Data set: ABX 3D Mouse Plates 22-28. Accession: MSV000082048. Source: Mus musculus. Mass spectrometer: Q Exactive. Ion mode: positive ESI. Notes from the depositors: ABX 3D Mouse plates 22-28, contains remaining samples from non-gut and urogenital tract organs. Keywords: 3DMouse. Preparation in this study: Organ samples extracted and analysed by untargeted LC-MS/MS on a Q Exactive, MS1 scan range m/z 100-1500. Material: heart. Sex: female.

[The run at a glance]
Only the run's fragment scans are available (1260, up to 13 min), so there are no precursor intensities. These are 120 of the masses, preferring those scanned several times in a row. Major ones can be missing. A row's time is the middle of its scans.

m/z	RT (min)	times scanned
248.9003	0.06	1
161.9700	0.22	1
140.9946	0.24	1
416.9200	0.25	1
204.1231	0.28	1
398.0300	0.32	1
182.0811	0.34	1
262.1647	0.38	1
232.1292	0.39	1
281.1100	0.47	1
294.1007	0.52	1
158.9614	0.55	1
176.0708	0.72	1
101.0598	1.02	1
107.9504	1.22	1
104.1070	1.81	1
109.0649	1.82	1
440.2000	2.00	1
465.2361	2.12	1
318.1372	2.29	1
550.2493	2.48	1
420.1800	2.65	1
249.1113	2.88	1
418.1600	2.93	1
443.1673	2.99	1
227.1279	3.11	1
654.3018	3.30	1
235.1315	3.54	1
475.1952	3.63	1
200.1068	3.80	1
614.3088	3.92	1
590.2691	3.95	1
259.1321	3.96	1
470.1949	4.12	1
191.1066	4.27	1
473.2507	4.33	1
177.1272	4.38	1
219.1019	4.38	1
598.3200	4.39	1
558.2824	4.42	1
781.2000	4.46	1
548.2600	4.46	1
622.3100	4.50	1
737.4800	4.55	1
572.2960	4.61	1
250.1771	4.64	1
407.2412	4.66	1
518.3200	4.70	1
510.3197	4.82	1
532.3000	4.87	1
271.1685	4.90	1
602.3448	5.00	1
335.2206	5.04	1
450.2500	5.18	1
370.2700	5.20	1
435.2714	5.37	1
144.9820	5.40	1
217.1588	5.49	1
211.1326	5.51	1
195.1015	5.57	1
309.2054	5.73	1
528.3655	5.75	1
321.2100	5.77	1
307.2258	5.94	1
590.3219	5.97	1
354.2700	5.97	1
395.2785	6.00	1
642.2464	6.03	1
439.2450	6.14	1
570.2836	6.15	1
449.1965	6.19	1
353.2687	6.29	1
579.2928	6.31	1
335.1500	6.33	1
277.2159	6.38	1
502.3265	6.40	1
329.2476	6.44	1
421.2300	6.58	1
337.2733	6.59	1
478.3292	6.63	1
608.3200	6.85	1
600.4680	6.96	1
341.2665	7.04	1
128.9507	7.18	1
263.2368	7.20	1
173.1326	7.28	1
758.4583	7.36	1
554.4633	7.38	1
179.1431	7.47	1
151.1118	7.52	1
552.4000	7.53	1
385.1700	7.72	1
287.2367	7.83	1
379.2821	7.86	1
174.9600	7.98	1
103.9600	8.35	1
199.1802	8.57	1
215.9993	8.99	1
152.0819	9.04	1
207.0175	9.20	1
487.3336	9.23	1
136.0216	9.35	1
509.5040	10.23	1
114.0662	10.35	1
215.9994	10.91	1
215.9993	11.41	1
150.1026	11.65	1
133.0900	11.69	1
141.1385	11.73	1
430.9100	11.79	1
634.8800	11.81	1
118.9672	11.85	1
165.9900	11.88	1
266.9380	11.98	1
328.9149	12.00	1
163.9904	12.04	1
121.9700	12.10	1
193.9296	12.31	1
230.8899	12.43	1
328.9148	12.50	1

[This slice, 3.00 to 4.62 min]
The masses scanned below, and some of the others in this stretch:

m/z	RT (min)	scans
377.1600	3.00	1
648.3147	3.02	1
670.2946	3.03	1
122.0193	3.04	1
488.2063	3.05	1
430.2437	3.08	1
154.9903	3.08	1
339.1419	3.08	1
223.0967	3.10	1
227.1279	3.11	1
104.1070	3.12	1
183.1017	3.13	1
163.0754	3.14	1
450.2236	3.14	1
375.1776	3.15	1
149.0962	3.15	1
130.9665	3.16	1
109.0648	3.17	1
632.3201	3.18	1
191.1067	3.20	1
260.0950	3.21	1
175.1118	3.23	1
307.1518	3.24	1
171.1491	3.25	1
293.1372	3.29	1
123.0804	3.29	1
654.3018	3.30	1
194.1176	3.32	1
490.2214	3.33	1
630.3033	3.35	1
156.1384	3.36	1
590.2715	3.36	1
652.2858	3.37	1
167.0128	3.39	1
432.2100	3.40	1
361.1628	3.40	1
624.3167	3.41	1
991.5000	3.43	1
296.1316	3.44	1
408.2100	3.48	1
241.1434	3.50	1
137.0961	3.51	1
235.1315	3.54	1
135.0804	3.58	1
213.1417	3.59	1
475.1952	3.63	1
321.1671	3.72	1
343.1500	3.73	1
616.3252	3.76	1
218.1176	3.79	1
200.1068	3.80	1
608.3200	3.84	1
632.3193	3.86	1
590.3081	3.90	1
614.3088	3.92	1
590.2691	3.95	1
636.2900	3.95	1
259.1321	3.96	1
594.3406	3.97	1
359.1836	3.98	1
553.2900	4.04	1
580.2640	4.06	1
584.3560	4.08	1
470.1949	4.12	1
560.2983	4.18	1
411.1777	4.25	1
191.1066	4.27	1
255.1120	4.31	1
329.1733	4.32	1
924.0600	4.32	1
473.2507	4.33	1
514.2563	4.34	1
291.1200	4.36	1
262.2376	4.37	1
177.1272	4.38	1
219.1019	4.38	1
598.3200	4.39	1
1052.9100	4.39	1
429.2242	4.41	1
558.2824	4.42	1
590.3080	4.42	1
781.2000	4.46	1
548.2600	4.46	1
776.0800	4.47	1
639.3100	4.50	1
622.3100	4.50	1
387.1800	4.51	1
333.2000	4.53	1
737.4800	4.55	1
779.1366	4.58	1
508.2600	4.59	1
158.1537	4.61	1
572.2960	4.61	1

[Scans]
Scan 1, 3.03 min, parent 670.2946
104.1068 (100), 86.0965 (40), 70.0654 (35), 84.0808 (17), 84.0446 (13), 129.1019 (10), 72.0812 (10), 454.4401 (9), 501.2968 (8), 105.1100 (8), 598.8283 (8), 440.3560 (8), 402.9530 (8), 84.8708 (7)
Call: By mass alone: 104.1068 C5H14NO+, 86.0965 C5H12N+, 84.0808 C5H10N+, 84.0446 C4H6NO+, 72.0812 C4H10N+, 70.0654 C4H8N+. Often a marker: 104.1068 (choline), 86.0965 (leucine or isoleucine immonium), 84.0808 (lysine or pipecolate immonium); isomers are possible. No formula scored well. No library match.

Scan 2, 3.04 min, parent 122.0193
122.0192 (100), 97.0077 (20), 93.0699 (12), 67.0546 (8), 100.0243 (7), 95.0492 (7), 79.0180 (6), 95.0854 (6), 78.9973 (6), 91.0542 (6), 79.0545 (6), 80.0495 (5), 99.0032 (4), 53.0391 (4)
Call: No formula scored well. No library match.

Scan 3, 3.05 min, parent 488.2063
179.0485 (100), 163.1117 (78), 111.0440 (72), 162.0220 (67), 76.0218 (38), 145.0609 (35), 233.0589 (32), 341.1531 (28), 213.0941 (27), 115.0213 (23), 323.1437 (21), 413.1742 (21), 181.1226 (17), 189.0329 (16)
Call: Best ion formula, uncertain: C21H34N3O8S+.
Peak formulas, by exact mass: 76.0218: C2H6NS+; 111.0440: C6H7O2+; 115.0213: C5H7OS+; 145.0609: C5H9N2O3+; 162.0220: C5H8NO3S+; 163.1117: C11H15O+; 181.1226: C11H17O2+; 213.0941: C11H17O2S+; 341.1531: C16H25N2O4S+ (loss of C5H9NO4); 413.1742: C19H29N2O6S+ (loss of C2H5NO2)

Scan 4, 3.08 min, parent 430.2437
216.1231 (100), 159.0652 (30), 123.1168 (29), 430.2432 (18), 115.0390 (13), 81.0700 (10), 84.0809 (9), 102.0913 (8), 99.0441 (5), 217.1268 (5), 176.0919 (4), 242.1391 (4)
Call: [M+H]+ of C21H35NO8, probably COC(=O)CCC(=O)OCCN1C(C)(C)CC(OC(=O)CCC(=O)OC)CC1(C)C. Class: Carboxylic acids and derivatives.
Chance of each structure for C21H35NO8 [M+H]+: COC(=O)CCC(=O)OCCN1C(C)(C)CC(OC(=O)CCC(=O)OC)CC1(C)C 78%; none of these 22%
Peak formulas, by exact mass: 81.0700: C6H9+; 84.0809: C5H10N+ tetrahydropyridinium (piperidine type); 99.0441: C5H7O2+; 102.0913: C5H12NO+; 115.0390: C5H7O3+ (*C(=O)CCC(=O)OC); 123.1168: C9H15+; 159.0652: C7H11O4+ (*CCOC(=O)CCC(=O)OC); 176.0919: C7H14NO4+; 216.1231: C10H18NO4+; 430.2432: C21H36NO8+ (precursor)

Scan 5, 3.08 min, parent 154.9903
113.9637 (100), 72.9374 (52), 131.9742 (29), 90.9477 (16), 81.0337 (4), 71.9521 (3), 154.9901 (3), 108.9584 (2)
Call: Likely inorganic or metal-containing ion.

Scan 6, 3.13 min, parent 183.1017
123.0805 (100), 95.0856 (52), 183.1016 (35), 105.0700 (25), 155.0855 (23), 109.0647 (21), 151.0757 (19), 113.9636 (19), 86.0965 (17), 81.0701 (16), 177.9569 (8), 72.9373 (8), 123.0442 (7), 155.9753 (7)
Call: Losses from the precursor: CH4O to 151.0757, C2H4O2 to 123.0805. By mass alone: 123.0805 C8H11O+, 123.0442 C7H7O2+, 109.0647 C7H9O+, 105.0700 C8H9+, 95.0856 C7H11+, 81.0701 C6H9+. No formula scored well. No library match.

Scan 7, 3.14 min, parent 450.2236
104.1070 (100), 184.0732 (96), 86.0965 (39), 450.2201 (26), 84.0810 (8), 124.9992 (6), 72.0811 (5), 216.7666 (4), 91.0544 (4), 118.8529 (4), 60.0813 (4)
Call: Best ion formula, uncertain: C20H37NO8P+. A better scan would help confirm this.
Peak formulas, by exact mass: 72.0811: C4H10N+; 84.0810: C5H10N+; 86.0965: C5H12N+; 91.0544: C7H7+; 104.1070: C5H14NO+; 124.9992: C2H6O4P+; 184.0732: C5H15NO4P+; 450.2201: C20H37NO8P+ (precursor)

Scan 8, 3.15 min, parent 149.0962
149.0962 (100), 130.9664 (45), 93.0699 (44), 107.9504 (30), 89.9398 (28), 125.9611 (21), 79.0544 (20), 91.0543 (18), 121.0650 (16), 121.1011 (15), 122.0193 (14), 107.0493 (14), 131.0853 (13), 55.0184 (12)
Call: Ion formula C10H13O+; adduct and structure open.
Peak formulas, by exact mass: 55.0184: C3H3O+ (loss of C7H10); 79.0544: C6H7+ (loss of C4H6O); 91.0543: C7H7+ (loss of C3H6O); 93.0699: C7H9+ (loss of C3H4O); 107.0493: C7H7O+ (loss of C3H6); 121.0650: C8H9O+ (loss of C2H4); 121.1011: C9H13+ (loss of CO); 131.0853: C10H11+ (loss of H2O); 149.0962: C10H13O+ (precursor)

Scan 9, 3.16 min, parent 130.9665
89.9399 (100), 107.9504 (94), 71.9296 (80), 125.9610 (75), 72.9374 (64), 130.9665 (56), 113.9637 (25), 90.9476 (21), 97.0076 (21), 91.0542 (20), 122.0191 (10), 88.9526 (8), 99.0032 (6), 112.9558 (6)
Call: Likely iron adduct ion: FeC2H5NO2+.

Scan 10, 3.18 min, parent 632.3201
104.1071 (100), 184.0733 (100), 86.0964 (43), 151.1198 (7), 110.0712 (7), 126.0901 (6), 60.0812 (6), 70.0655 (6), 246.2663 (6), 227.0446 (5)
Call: By mass alone: 110.0712 C5H8N3+, 104.1071 C5H14NO+, 86.0964 C5H12N+, 70.0655 C4H8N+, 60.0812 C3H10N+. Often a marker: 104.1071 (choline); isomers are possible. No formula scored well. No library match.

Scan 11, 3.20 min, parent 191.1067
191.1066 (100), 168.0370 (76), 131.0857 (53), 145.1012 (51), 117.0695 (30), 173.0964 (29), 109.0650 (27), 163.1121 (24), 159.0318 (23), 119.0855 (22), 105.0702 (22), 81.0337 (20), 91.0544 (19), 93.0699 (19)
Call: Ion formula C12H15O2+; adduct and structure open.
Peak formulas, by exact mass: 81.0337: C5H5O+ (loss of C7H10O); 91.0544: C7H7+ (loss of C5H8O2); 93.0699: C7H9+ (loss of C5H6O2); 105.0702: C8H9+ (loss of C4H6O2); 109.0650: C7H9O+ (loss of C5H6O); 117.0695: C9H9+ (loss of C3H6O2); 119.0855: C9H11+ (loss of C3H4O2); 131.0857: C10H11+ (loss of C2H4O2); 145.1012: C11H13+ (loss of CH2O2); 163.1121: C11H15O+ (loss of CO); 173.0964: C12H13O+ (loss of H2O); 191.1066: C12H15O2+ (precursor)

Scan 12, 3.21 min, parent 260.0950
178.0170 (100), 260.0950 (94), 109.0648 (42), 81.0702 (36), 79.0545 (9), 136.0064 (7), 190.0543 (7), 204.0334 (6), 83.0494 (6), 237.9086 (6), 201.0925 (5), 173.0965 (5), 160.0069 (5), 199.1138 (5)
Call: Ranked ion formulas (unconfirmed): C11H18NO4S+ 0.57. Top candidate: [M+H]+ of C11H17NO4S. Assuming C11H18NO4S+: peaks explained: 204.0334 C7H10NO4S+, 190.0543 C7H12NO3S+, 178.0170 C5H8NO4S+, 160.0069 C5H6NO3S+, 136.0064 C3H6NO3S+, 109.0648 C7H9O+, 83.0494 C5H7O+, 81.0702 C6H9+, 79.0545 C6H7+. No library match.

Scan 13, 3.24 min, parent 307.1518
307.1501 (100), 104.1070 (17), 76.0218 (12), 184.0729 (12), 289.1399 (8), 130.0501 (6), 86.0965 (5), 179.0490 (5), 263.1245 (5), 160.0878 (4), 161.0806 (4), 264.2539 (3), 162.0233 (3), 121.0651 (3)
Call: By mass alone: 130.0501 C5H8NO3+, 121.0651 C8H9O+, 104.1070 C5H14NO+, 86.0965 C5H12N+. Often a marker: 104.1070 (choline); isomers are possible. No formula scored well. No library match.

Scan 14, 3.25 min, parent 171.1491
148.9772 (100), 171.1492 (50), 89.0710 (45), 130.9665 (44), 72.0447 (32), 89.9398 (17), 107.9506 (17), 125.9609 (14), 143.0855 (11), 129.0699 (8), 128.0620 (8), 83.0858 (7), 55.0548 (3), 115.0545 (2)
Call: Best ion formula, uncertain: C9H19N2O+. Much of the strong signal is not assigned to this ion.

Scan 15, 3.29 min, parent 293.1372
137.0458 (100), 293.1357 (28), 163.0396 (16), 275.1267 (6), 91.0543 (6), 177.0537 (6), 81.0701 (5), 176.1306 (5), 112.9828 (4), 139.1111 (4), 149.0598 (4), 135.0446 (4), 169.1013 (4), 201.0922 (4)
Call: By mass alone: 137.0458 C5H5N4O+, 91.0543 C7H7+. Ranked ion formulas (unconfirmed): C15H18N4NaO+ 0.08. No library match.

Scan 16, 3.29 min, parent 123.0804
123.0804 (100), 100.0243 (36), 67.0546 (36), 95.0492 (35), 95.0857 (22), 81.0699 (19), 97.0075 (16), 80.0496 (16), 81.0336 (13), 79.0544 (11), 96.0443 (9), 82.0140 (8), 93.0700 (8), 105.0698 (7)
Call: Likely formula C8H10O ([M+H]+, ion C8H11O+).
Chance of each structure for C8H10O [M+H]+: 4-Ethylphenol, CCc1ccc(O)cc1 6%; 1-Phenylethanol, CC(O)c1ccccc1 4%; 2-Ethylphenol, CCc1ccccc1O 4%; 2-Methylbenzyl alcohol, Cc1ccccc1CO 3%; none of these 83%
Peak formulas, by exact mass: 67.0546: C5H7+ (loss of C3H4O); 79.0544: C6H7+ (loss of C2H4O); 81.0336: C5H5O+ (loss of C3H6); 81.0699: C6H9+ (loss of C2H2O); 93.0700: C7H9+ (loss of CH2O); 95.0492: C6H7O+ (loss of C2H4); 95.0857: C7H11+ (loss of CO); 105.0698: C8H9+ (loss of H2O); 123.0804: C8H11O+ (precursor)

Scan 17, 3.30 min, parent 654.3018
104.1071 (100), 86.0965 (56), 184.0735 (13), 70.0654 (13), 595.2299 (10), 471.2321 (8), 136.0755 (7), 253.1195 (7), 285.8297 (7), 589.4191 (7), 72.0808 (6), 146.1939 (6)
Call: Losses from the precursor: C3H9N to 595.2299. By mass alone: 104.1071 C5H14NO+, 86.0965 C5H12N+, 72.0808 C4H10N+, 70.0654 C4H8N+. Often a marker: 104.1071 (choline); isomers are possible. Ranked ion formulas (unconfirmed): C34H44N3O10+ 0.10. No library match.

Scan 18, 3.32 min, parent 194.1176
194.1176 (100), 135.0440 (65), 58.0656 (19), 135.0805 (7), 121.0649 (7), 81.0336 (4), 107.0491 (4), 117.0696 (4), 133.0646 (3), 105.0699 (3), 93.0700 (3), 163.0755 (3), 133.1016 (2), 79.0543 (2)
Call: [M]+ of C11H16NO2; best candidate, uncertain: (4-carboxyphenyl)methyl-trimethylazanium, C[N+](C)(C)Cc1ccc(C(=O)O)cc1.
Chance of each structure for C11H16NO2 [M]+: (4-carboxyphenyl)methyl-trimethylazanium, C[N+](C)(C)Cc1ccc(C(=O)O)cc1 54%; (3-carboxyphenyl)methyl-trimethylazanium, C[N+](C)(C)Cc1cccc(C(=O)O)c1 6%; none of these 40%
Peak formulas, by exact mass: 58.0656: C3H8N+ (loss of C8H8O2); 81.0336: C5H5O+ (loss of C6H11NO); 93.0700: C7H9+ (loss of C4H7NO2); 105.0699: C8H9+ (loss of C3H7NO2); 107.0491: C7H7O+ (loss of C4H9NO); 117.0696: C9H9+ (loss of C2H7NO2); 121.0649: C8H9O+ (loss of C3H7NO); 133.0646: C9H9O+ (loss of C2H7NO); 135.0440: C8H7O2+ (loss of C3H9N); 135.0805: C9H11O+ (loss of C2H5NO); 163.0755: C10H11O2+ (loss of CH5N); 194.1176: C11H16NO2+ (precursor)

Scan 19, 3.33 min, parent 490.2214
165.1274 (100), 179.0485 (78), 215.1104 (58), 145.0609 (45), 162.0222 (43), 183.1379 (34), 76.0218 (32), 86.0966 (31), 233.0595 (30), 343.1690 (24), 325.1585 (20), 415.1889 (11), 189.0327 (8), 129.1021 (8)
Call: Likely formula C21H35N3O8S ([M+H]+, ion C21H36N3O8S+). Class: Carboxylic acids and derivatives.
Peak formulas, by exact mass: 76.0218: C2H6NS+; 86.0966: C5H12N+; 129.1021: C6H13N2O+; 145.0609: C5H9N2O3+; 162.0222: C5H8NO3S+; 165.1274: C11H17O+; 183.1379: C11H19O2+; 215.1104: C11H19O2S+; 325.1585: C16H25N2O3S+ (loss of C5H11NO5); 343.1690: C16H27N2O4S+ (loss of C5H9NO4); 415.1889: C19H31N2O6S+ (loss of C2H5NO2)

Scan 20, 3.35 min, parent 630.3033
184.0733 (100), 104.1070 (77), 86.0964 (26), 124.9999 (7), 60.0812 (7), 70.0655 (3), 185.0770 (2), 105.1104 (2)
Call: By mass alone: 104.1070 C5H14NO+, 86.0964 C5H12N+, 60.0812 C3H10N+. Often a marker: 104.1070 (choline); isomers are possible. No formula scored well. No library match.

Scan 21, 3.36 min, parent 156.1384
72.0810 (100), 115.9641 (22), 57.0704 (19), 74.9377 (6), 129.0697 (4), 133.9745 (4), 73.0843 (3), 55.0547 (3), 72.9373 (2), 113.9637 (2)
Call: Likely formula C9H17NO ([M+H]+, ion C9H18NO+).
Peak formulas, by exact mass: 57.0704: C4H9+ (loss of C5H9NO); 72.0810: C4H10N+ (loss of C5H8O)

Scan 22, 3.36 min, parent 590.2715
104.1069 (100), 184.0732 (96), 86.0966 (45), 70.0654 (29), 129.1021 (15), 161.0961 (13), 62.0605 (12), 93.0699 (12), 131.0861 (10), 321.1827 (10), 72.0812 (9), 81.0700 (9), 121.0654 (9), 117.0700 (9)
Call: By mass alone: 131.0861 C10H11+, 121.0654 C8H9O+, 117.0700 C9H9+, 104.1069 C5H14NO+, 93.0699 C7H9+, 86.0966 C5H12N+, 81.0700 C6H9+, 72.0812 C4H10N+, 70.0654 C4H8N+, 62.0605 C2H8NO+. Often a marker: 104.1069 (choline), 70.0654 (proline immonium); isomers are possible. No formula scored well. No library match.

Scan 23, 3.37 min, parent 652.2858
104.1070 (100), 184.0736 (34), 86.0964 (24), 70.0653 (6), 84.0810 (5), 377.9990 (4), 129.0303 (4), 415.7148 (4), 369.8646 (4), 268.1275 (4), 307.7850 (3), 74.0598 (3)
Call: By mass alone: 104.1070 C5H14NO+, 86.0964 C5H12N+, 84.0810 C5H10N+, 70.0653 C4H8N+. Often a marker: 104.1070 (choline); isomers are possible. Ranked ion formulas (unconfirmed): C34H42N3O10+ 0.09. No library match.

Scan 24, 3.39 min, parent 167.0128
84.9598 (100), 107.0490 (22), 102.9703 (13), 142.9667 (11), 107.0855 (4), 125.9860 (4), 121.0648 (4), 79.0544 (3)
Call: Likely inorganic or metal-containing ion.

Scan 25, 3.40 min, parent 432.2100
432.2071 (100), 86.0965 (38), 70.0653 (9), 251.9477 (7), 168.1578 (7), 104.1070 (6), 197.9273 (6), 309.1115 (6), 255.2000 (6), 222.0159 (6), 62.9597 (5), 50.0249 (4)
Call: By mass alone: 104.1070 C5H14NO+, 86.0965 C5H12N+, 70.0653 C4H8N+. Often a marker: 104.1070 (choline), 86.0965 (leucine or isoleucine immonium), 70.0653 (proline immonium); isomers are possible. No formula scored well. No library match.

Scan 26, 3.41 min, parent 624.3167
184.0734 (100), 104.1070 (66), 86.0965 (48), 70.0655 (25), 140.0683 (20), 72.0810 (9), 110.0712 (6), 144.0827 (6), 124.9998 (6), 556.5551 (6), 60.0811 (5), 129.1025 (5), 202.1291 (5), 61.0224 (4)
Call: Best ion formula, uncertain: C28H51NO12P+.
Peak formulas, by exact mass: 60.0811: C3H10N+; 70.0655: C4H8N+; 72.0810: C4H10N+; 86.0965: C5H12N+; 104.1070: C5H14NO+; 124.9998: C2H6O4P+; 184.0734: C5H15NO4P+

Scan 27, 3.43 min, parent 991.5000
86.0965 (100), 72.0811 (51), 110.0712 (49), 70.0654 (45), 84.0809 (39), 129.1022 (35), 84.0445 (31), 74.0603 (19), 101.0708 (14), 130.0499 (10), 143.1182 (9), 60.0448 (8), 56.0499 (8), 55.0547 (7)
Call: By mass alone: 143.1182 C7H15N2O+, 130.0499 C5H8NO3+, 129.1022 C6H13N2O+, 110.0712 C5H8N3+, 101.0708 C4H9N2O+, 86.0965 C5H12N+, 84.0809 C5H10N+, 84.0445 C4H6NO+, 74.0603 C3H8NO+, 72.0811 C4H10N+, 70.0654 C4H8N+, 60.0448 C2H6NO+, 56.0499 C3H6N+, 55.0547 C4H7+. Often a marker: 110.0712 (histidine immonium), 86.0965 (leucine or isoleucine immonium), 84.0809 (lysine or pipecolate immonium); isomers are possible. No formula scored well. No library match.

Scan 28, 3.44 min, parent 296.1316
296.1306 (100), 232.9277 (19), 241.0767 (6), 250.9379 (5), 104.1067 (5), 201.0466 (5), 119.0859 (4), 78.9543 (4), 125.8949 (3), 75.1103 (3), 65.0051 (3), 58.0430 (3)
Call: By mass alone: 119.0859 C9H11+, 104.1067 C5H14NO+. Often a marker: 104.1067 (choline); isomers are possible. No formula scored well. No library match.

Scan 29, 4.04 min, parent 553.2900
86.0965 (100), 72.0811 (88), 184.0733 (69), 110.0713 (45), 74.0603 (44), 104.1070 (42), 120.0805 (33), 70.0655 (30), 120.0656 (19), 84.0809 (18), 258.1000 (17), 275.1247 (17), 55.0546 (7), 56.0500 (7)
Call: By mass alone: 120.0805 C8H10N+, 120.0656 C4H10NO3+, 110.0713 C5H8N3+, 104.1070 C5H14NO+, 86.0965 C5H12N+, 84.0809 C5H10N+, 74.0603 C3H8NO+, 72.0811 C4H10N+, 70.0655 C4H8N+, 56.0500 C3H6N+, 55.0546 C4H7+. Often a marker: 120.0805 (phenylalanine immonium), 110.0713 (histidine immonium), 104.1070 (choline); isomers are possible. Ranked ion formulas (unconfirmed): C31H41N2O7+ 0.28. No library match.

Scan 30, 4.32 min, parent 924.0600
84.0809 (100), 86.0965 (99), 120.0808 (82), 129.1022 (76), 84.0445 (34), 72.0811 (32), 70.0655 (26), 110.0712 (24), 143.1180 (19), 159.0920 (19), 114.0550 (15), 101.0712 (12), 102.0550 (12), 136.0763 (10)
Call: By mass alone: 159.0920 C10H11N2+, 143.1180 C7H15N2O+, 136.0763 C8H10NO+, 129.1022 C6H13N2O+, 120.0808 C8H10N+, 114.0550 C5H8NO2+, 110.0712 C5H8N3+, 102.0550 C4H8NO2+, 101.0712 C4H9N2O+, 86.0965 C5H12N+, 84.0809 C5H10N+, 84.0445 C4H6NO+, 72.0811 C4H10N+, 70.0655 C4H8N+. Often a marker: 159.0920 (tryptophan immonium), 120.0808 (phenylalanine immonium), 110.0712 (histidine immonium); isomers are possible. No formula scored well. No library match.

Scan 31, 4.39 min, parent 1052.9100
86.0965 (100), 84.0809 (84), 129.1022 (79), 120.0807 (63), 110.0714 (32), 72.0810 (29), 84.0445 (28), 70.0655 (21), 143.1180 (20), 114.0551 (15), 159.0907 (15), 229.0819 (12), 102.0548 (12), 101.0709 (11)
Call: By mass alone: 143.1180 C7H15N2O+, 120.0807 C8H10N+, 114.0551 C5H8NO2+, 110.0714 C5H8N3+, 102.0548 C4H8NO2+, 101.0709 C4H9N2O+, 86.0965 C5H12N+, 84.0809 C5H10N+, 84.0445 C4H6NO+, 72.0810 C4H10N+, 70.0655 C4H8N+. Often a marker: 120.0807 (phenylalanine immonium), 110.0714 (histidine immonium), 86.0965 (leucine or isoleucine immonium); isomers are possible. No formula scored well. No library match.

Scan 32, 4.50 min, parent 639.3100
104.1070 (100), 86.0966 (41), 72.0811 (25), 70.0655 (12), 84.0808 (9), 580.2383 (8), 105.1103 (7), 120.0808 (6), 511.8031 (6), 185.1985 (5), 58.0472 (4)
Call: By mass alone: 120.0808 C8H10N+, 104.1070 C5H14NO+, 86.0966 C5H12N+, 84.0808 C5H10N+, 72.0811 C4H10N+, 70.0655 C4H8N+. Often a marker: 104.1070 (choline), 86.0966 (leucine or isoleucine immonium); isomers are possible. No formula scored well. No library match.

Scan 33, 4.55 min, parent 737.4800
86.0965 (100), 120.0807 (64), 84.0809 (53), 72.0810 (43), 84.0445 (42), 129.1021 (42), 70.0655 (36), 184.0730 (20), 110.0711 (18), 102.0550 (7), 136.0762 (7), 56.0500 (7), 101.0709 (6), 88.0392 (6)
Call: By mass alone: 136.0762 C8H10NO+, 120.0807 C8H10N+, 110.0711 C5H8N3+, 102.0550 C4H8NO2+, 101.0709 C4H9N2O+, 88.0392 C3H6NO2+, 86.0965 C5H12N+, 84.0809 C5H10N+, 84.0445 C4H6NO+, 72.0810 C4H10N+, 70.0655 C4H8N+, 56.0500 C3H6N+. Often a marker: 120.0807 (phenylalanine immonium), 110.0711 (histidine immonium), 84.0809 (lysine or pipecolate immonium); isomers are possible. No formula scored well. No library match.

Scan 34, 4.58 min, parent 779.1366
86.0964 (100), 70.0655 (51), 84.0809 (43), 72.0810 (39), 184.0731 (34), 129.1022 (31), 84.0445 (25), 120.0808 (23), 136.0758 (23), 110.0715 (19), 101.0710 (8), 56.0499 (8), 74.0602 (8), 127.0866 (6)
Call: By mass alone: 136.0758 C8H10NO+, 129.1022 C6H13N2O+, 127.0866 C6H11N2O+, 120.0808 C8H10N+, 101.0710 C4H9N2O+, 86.0964 C5H12N+, 84.0809 C5H10N+, 84.0445 C4H6NO+, 74.0602 C3H8NO+, 72.0810 C4H10N+, 70.0655 C4H8N+, 56.0499 C3H6N+. Often a marker: 136.0758 (tyrosine immonium), 120.0808 (phenylalanine immonium), 84.0809 (lysine or pipecolate immonium); isomers are possible. No formula scored well. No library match.

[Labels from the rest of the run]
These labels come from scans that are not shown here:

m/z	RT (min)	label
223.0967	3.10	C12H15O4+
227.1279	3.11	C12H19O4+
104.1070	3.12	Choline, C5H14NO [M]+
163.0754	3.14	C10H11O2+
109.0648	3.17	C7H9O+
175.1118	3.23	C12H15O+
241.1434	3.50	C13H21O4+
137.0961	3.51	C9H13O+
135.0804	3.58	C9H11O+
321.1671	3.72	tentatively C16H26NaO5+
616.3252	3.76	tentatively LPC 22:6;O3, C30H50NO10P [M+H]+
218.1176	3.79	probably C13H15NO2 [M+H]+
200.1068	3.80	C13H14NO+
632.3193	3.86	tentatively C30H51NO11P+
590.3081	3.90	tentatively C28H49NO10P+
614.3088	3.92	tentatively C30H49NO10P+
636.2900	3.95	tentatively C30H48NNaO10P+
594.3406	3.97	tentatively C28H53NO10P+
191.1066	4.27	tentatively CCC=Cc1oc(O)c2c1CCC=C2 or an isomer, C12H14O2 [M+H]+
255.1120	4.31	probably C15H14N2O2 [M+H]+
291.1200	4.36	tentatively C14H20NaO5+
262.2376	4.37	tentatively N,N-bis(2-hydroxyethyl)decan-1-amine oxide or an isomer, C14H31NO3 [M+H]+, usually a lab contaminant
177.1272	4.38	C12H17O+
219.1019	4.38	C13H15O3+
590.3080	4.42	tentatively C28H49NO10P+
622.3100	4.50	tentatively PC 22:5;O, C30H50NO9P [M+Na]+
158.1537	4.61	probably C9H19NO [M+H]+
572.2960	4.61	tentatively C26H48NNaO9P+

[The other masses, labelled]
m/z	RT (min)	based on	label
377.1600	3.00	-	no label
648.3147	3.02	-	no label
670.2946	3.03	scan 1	no label
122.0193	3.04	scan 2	no label
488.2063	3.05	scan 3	tentatively C21H34N3O8S+
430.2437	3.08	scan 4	likely COC(=O)CCC(=O)OCCN1C(C)(C)CC(OC(=O)CCC(=O)OC)CC1(C)C, C21H35NO8 [M+H]+, usually a lab contaminant
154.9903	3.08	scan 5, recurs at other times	probably an inorganic or metal-containing ion (perhaps background, or a peak's tail)
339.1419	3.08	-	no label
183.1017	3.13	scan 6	no label
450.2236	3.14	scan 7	tentatively C20H37NO8P+
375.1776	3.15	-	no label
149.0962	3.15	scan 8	C10H13O+
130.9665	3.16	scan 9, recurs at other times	probably an iron adduct ion (perhaps background, or a peak's tail)
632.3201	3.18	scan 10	no label
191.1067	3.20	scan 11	C12H15O2+
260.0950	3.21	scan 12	no label
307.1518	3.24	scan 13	no label
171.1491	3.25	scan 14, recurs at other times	tentatively C9H19N2O+ (the spectrum may be mixed) (perhaps background, or a peak's tail)
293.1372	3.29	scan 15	no label
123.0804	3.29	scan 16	probably C8H10O [M+H]+
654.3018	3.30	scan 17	no label
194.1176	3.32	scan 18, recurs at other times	tentatively (4-carboxyphenyl)methyl-trimethylazanium, C11H16NO2 [M]+, usually a lab contaminant (perhaps background, or a peak's tail)
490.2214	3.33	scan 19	probably C21H35N3O8S [M+H]+
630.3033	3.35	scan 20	no label
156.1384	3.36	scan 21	probably C9H17NO [M+H]+
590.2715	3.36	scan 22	no label
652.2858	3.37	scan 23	no label
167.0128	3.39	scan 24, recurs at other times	probably an inorganic or metal-containing ion (perhaps background, or a peak's tail)
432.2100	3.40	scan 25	no label
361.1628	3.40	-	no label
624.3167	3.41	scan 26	tentatively C28H51NO12P+
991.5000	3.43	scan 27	no label
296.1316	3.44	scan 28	no label
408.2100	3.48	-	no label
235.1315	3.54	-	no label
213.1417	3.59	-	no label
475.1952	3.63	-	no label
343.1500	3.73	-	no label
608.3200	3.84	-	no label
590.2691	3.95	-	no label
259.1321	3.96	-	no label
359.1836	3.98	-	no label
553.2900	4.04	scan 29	no label
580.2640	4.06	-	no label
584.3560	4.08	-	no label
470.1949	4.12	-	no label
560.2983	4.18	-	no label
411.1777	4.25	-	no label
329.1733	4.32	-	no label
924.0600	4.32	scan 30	no label
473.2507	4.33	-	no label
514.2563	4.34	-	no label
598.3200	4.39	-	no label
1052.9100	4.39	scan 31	no label
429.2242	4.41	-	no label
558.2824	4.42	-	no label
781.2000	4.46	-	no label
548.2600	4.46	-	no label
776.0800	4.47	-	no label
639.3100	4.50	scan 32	no label
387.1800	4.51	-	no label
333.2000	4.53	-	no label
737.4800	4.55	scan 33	no label
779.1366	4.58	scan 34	no label
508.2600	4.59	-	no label